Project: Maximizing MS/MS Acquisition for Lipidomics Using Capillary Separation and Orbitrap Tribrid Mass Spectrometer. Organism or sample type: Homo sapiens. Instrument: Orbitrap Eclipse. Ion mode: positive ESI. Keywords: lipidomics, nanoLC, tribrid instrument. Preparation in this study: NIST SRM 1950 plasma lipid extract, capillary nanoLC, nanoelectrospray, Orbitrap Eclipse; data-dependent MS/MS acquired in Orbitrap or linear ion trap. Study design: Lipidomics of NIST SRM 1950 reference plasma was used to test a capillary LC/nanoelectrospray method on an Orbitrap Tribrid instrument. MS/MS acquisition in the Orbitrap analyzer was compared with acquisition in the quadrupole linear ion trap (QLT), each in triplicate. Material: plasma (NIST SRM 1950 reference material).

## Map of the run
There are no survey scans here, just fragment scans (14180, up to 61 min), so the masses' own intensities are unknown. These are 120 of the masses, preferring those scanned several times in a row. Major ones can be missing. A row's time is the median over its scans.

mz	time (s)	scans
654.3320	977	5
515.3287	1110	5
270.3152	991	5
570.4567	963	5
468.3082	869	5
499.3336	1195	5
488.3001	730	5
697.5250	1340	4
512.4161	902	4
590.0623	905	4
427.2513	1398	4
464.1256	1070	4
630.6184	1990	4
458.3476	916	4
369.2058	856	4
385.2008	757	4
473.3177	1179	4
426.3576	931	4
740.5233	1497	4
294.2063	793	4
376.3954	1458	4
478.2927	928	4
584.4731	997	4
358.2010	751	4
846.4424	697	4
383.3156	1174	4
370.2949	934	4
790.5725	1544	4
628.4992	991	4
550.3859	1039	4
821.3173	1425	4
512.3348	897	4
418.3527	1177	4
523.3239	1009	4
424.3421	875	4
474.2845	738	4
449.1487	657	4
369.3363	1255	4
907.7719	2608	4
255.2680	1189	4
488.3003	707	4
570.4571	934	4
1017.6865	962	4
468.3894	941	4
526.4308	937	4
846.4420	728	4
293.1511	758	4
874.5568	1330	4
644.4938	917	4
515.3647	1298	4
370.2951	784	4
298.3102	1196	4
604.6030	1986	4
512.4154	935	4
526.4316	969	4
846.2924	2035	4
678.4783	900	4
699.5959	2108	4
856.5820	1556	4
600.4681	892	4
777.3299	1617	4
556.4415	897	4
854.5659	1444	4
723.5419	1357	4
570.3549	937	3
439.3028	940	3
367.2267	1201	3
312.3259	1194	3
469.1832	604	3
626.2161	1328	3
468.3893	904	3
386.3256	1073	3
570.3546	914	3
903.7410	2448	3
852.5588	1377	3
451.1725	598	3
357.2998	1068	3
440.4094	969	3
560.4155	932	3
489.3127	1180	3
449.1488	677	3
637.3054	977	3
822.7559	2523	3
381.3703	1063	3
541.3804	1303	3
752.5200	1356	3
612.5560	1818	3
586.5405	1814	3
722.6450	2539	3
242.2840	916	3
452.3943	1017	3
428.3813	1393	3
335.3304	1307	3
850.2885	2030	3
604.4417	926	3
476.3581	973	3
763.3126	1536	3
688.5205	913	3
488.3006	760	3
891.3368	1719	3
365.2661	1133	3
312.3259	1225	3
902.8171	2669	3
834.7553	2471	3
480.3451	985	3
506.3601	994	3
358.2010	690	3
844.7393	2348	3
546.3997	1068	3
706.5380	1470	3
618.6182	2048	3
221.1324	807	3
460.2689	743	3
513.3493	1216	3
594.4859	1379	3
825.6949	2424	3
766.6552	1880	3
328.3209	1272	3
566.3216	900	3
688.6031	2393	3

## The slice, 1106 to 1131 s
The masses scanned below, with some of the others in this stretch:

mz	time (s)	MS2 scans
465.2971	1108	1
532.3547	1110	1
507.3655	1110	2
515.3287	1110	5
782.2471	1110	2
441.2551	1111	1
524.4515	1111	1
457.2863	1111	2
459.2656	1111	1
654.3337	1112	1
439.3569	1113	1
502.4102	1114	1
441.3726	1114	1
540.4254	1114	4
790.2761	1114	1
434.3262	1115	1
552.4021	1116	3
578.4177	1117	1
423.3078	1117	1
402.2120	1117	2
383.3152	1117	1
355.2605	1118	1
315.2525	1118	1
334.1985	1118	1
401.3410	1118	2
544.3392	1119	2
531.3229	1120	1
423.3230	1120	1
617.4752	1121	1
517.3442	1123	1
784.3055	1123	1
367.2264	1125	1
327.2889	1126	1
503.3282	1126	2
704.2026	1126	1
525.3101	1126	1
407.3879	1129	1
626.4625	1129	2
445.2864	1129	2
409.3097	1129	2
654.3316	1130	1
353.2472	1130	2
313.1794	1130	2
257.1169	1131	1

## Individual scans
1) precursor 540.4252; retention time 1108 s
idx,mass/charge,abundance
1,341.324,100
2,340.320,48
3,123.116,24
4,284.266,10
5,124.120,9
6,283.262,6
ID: Ion formula probably C31H58NO6+. A better scan would help confirm this.

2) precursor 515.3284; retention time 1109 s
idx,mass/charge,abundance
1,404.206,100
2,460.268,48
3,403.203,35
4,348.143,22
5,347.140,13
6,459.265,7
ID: Ion formula probably C31H48O4P+. A better scan would help confirm this. Much of the strong signal is not assigned to this ion.

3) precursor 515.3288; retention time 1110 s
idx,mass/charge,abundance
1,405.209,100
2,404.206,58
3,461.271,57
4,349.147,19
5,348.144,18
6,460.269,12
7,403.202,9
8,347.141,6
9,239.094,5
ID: Ion formula probably C31H48O4P+. A better scan would help confirm this. Much of the strong signal is not assigned to this ion.

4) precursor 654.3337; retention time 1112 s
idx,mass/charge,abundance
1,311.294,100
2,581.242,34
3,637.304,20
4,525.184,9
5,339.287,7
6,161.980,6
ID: Precursor loses NH3 to 637.304.

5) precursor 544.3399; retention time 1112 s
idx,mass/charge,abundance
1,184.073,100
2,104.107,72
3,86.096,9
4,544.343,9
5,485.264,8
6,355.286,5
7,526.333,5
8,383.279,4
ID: Likely the lipid LPC 20:4 (C28H50NO7P, [M+H]+). Estimated probability 0.90.
Peak formulas, by exact mass: 86.096 C5H12N+ | 104.107 C5H14NO+ | 184.073 C5H15NO4P+ | 485.264 C25H42O7P+ (C3H9N lost) | 544.343 precursor

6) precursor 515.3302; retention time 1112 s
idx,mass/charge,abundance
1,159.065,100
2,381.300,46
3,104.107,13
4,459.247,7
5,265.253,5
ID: Ion formula probably C31H48O4P+. A better scan would help confirm this.

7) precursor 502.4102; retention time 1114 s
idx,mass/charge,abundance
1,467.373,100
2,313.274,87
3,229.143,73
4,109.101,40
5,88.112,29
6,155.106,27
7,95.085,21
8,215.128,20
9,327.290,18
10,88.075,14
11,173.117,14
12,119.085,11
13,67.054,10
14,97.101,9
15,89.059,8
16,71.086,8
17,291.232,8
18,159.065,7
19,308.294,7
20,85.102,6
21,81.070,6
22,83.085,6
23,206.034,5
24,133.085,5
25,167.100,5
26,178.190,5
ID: The ion is C28H56NO6+. Estimated probability 1.00. Likely class: Glycerolipids.
Peak formulas, by exact mass: 67.054 C5H7+ | 71.086 C5H11+ | 81.070 C6H9+ | 83.085 C6H11+ | 85.102 C6H13+ | 95.085 C7H11+ | 97.101 C7H13+ | 109.101 C8H13+ | 119.085 C9H11+ | 155.106 C9H15O2+ | 159.065 C7H11O4+ | 173.117 C9H17O3+ | 215.128 C11H19O4+ | 229.143 C12H21O4+ | 308.294 C20H38NO+ (C8H18O5 lost) | 313.274 C19H37O3+ (C9H19NO3 lost) | 327.290 C20H39O3+ (C8H17NO3 lost) | 467.373 C28H51O5+ (H2O + NH3 lost)

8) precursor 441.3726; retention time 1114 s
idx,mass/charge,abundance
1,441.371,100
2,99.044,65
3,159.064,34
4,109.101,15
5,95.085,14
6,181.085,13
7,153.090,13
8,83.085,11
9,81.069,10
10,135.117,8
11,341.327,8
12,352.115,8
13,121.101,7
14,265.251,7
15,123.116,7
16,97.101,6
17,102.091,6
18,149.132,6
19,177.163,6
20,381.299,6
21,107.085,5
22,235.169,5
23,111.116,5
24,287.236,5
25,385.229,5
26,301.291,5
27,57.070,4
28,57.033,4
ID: The ion is C30H49O2+. Estimated probability 0.92.
Peak formulas, by exact mass: 57.033 C3H5O+ | 57.070 C4H9+ | 81.069 C6H9+ | 83.085 C6H11+ | 95.085 C7H11+ | 97.101 C7H13+ | 99.044 C5H7O2+ | 107.085 C8H11+ | 109.101 C8H13+ | 111.116 C8H15+ | 121.101 C9H13+ | 123.116 C9H15+ | 135.117 C10H15+ | 149.132 C11H17+ | 153.090 C9H13O2+ | 177.163 C13H21+ | 235.169 C15H23O2+ | 265.251 C18H33O+ (C12H16O lost) | 287.236 C20H31O+ (C10H18O lost) | 441.371 precursor

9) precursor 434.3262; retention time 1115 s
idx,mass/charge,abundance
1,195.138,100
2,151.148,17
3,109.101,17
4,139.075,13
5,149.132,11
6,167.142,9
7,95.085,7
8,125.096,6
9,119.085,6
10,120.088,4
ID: The ion is C26H44NO4+. Estimated probability 0.98.
Peak formulas, by exact mass: 95.085 C7H11+ | 109.101 C8H13+ | 119.085 C9H11+ | 125.096 C8H13O+ | 139.075 C8H11O2+ | 149.132 C11H17+ | 151.148 C11H19+ | 167.142 C11H19O+ | 195.138 C12H19O2+

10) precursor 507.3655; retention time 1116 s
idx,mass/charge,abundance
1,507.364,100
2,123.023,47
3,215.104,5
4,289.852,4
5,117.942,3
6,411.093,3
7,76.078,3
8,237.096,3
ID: Ion formula probably C28H52NaO6+.

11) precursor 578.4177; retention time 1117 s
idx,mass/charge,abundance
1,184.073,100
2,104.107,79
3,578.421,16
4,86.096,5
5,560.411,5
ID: LPC 22:1, C30H60NO7P, [M+H]+; lysophosphatidylcholine by its class-specific fragments.
Peak formulas, by exact mass: 86.096 C5H12N+ | 104.107 C5H14NO+ | 184.073 C5H15NO4P+ | 578.421 precursor

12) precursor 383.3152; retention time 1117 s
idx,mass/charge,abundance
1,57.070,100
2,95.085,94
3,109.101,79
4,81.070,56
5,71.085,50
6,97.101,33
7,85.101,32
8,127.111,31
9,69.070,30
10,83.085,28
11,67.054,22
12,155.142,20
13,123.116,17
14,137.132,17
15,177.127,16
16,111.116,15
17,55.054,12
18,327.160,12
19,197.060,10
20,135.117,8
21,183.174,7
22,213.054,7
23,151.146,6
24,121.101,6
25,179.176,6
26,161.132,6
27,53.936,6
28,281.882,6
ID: The ion is C23H43O4+. Estimated probability 1.00.
Peak formulas, by exact mass: 55.054 C4H7+ | 57.070 C4H9+ | 67.054 C5H7+ | 69.070 C5H9+ | 71.085 C5H11+ | 81.070 C6H9+ | 83.085 C6H11+ | 85.101 C6H13+ | 95.085 C7H11+ | 97.101 C7H13+ | 109.101 C8H13+ | 111.116 C8H15+ | 121.101 C9H13+ | 123.116 C9H15+ | 127.111 C8H15O+ | 135.117 C10H15+ | 137.132 C10H17+ | 155.142 C10H19O+ | 161.132 C12H17+ | 177.127 C12H17O+ | 183.174 C12H23O+

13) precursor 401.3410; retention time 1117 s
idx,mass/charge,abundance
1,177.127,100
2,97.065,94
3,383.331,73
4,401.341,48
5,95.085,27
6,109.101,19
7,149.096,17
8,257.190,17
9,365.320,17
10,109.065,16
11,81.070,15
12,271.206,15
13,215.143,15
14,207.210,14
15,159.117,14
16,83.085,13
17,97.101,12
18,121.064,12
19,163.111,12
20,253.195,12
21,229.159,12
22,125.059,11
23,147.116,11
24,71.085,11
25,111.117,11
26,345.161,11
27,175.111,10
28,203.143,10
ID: Tentatively 7-alpha-hydroxy-4-cholesten-3-one, CC(C)CCCC(C)C1CCC2C3C(O)CC4=CC(=O)CCC4(C)C3CCC12C (C27H44O2, [M+H]+). Estimated probability 0.52. Likely class: Steroids and steroid derivatives.
Peak formulas, by exact mass: 71.085 C5H11+ | 81.070 C6H9+ | 83.085 C6H11+ | 95.085 C7H11+ | 97.065 C6H9O+ | 97.101 C7H13+ | 109.065 C7H9O+ | 109.101 C8H13+ | 111.117 C8H15+ | 121.064 C8H9O+ | 125.059 C7H9O2+ | 147.116 C11H15+ | 149.096 C10H13O+ | 159.117 C12H15+ | 163.111 C11H15O+ | 175.111 C12H15O+ | 177.127 C12H17O+ | 203.143 C14H19O+ (C13H26O lost) | 207.210 C15H27+ (C12H18O2 lost) | 215.143 C15H19O+ (C12H26O lost) | 229.159 C16H21O+ (C11H24O lost) | 257.190 C18H25O+ (C9H20O lost) | 271.206 C19H27O+ (C8H18O lost) | 365.320 C27H41+ (2 H2O lost) | 383.331 C27H43O+ (H2O lost) | 401.341 precursor
Possible structures for C27H44O2 [M+H]+ (probability): 7-alpha-hydroxy-4-cholesten-3-one, CC(C)CCCC(C)C1CCC2C3C(O)CC4=CC(=O)CCC4(C)C3CCC12C 0.52 | CC(C)CCCC(C)C1CC(O)C2C3CC=C4CC(=O)CCC4(C)C3CCC12C 0.08 | CC(C)CCCC(C)C1CCC2C3CC(O)C4=CC(=O)CCC4(C)C3CCC12C 0.06 | CC(C)CCCC(C)C1CCC2C3CCC4=CC(=O)CCC4(C)C3C(O)CC12C 0.05 | CC(C)CCCC(C)C1CCC2C3CCC4=CC(=O)CC(O)C4(C)C3CCC12C 0.04 | something else 0.25

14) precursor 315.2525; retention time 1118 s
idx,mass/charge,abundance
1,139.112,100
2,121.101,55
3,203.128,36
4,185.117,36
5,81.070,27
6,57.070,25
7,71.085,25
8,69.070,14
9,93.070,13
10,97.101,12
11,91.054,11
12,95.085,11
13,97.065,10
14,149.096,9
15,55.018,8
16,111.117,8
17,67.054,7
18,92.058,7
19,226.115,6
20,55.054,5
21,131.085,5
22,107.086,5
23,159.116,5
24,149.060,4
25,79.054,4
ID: Level 3: C18H34O4 | [M+H]+ | Dibutyl sebacate or isomer | CCCCOC(=O)CCCCCCCCC(=O)OCCCC.
Peak formulas, by exact mass: 55.018 C3H3O+ | 55.054 C4H7+ | 57.070 C4H9+ | 67.054 C5H7+ | 69.070 C5H9+ | 79.054 C6H7+ | 81.070 C6H9+ | 91.054 C7H7+ | 93.070 C7H9+ | 95.085 C7H11+ | 97.065 C6H9O+ | 97.101 C7H13+ | 107.086 C8H11+ | 111.117 C8H15+ | 121.101 C9H13+ | 131.085 C10H11+ | 139.112 C9H15O+ (C9H20O3 lost) | 149.096 C10H13O+ | 185.117 C10H17O3+ (C8H18O lost) | 203.128 C10H19O4+ (C8H16 lost)

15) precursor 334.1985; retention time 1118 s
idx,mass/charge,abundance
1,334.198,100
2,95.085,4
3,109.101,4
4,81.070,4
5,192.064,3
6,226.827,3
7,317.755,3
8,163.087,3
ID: Ion formula probably C17H29NNaO4+. This ion alone may not settle the call. Estimated probability 0.80.
Peak formulas, by exact mass: 81.070 C6H9+ | 95.085 C7H11+ | 109.101 C8H13+ | 192.064 C8H11NNaO3+ (C9H18O lost) | 334.198 precursor

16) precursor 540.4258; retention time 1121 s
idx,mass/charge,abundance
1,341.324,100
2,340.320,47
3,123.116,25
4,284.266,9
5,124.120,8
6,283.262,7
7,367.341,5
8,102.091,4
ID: Ion formula probably C31H58NO6+. A better scan would help confirm this.

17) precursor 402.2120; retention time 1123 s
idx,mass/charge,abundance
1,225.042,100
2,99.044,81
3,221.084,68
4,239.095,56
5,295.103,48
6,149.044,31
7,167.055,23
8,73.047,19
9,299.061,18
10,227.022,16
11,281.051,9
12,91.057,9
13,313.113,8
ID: Reads as siloxane background ion. Estimated probability 0.95.

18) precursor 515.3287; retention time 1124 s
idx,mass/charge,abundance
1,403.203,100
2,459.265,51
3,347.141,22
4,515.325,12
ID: Likely formula C31H47O4P ([M+H]+, ion C31H48O4P+). Estimated probability 0.85.
Peak formulas, by exact mass: 347.141 C19H24O4P+ (C12H24 lost) | 403.203 C23H32O4P+ (C8H16 lost) | 459.265 C27H40O4P+ (C4H8 lost) | 515.325 precursor

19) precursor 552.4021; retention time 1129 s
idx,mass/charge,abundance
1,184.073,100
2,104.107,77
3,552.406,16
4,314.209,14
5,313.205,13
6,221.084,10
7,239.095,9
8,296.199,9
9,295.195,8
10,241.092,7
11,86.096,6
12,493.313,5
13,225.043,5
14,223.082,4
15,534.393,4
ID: Level 3: LPC 20:0 | C28H58NO7P | [M+H]+.
Peak formulas, by exact mass: 86.096 C5H12N+ | 104.107 C5H14NO+ | 184.073 C5H15NO4P+ | 296.199 C13H31NO4P+ | 314.209 C13H33NO5P+ | 552.406 precursor

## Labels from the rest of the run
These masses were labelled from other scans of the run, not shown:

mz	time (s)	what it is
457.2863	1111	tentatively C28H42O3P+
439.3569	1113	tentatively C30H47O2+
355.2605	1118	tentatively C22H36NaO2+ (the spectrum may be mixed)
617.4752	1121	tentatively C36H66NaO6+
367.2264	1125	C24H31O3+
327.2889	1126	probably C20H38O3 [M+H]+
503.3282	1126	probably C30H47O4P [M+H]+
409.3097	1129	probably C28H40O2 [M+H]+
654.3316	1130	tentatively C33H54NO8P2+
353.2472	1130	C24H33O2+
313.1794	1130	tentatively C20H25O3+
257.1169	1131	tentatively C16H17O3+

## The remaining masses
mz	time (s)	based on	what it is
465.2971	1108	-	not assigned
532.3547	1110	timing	probably [M+NH4]+ of the molecule that gives 515.3287 (C31H47O4P)
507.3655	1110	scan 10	tentatively C28H52NaO6+
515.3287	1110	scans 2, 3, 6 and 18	probably C31H47O4P [M+H]+
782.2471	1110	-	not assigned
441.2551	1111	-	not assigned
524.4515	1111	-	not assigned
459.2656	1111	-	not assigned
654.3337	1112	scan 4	not assigned
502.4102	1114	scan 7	C28H56NO6+
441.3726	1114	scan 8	C30H49O2+
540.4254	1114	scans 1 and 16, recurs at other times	tentatively C31H58NO6+ (perhaps background, or a peak's tail)
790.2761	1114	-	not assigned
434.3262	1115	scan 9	C26H44NO4+
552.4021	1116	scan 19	LPC 20:0, C28H58NO7P [M+H]+
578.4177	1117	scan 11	LPC 22:1, C30H60NO7P [M+H]+
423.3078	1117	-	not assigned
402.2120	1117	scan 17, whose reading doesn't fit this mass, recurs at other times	not assigned (perhaps background, or a peak's tail)
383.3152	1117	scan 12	C23H43O4+
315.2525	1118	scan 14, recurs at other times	tentatively Dibutyl sebacate or an isomer, C18H34O4 [M+H]+, usually a lab contaminant (perhaps background, or a peak's tail)
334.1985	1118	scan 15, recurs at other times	tentatively C17H29NNaO4+ (perhaps background, or a peak's tail)
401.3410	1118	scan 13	tentatively 7-alpha-hydroxy-4-cholesten-3-one, C27H44O2 [M+H]+
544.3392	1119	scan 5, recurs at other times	likely LPC 20:4, C28H50NO7P [M+H]+ (perhaps background, or a peak's tail)
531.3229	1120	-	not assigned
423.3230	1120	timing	probably [M+Na]+ of the molecule that gives 401.3410 (tentatively 7-alpha-hydroxy-4-cholesten-3-one)
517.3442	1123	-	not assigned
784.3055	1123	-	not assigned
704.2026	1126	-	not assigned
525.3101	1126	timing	probably [M+Na]+ of the molecule that gives 503.3282 (C30H47O4P)
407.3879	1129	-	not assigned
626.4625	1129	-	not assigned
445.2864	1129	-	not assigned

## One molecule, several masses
- At 1110 s, 2 masses probably come from one molecule, C31H47O4P: 515.3287 [M+H]+ and 532.3547 [M+NH4]+.
- At 1118 s, 2 masses probably come from one molecule, tentatively 7-alpha-hydroxy-4-cholesten-3-one (C27H44O2): 401.3410 [M+H]+ and 423.3230 [M+Na]+.
- At 1126 s, 2 masses probably come from one molecule, C30H47O4P: 503.3282 [M+H]+ and 525.3101 [M+Na]+.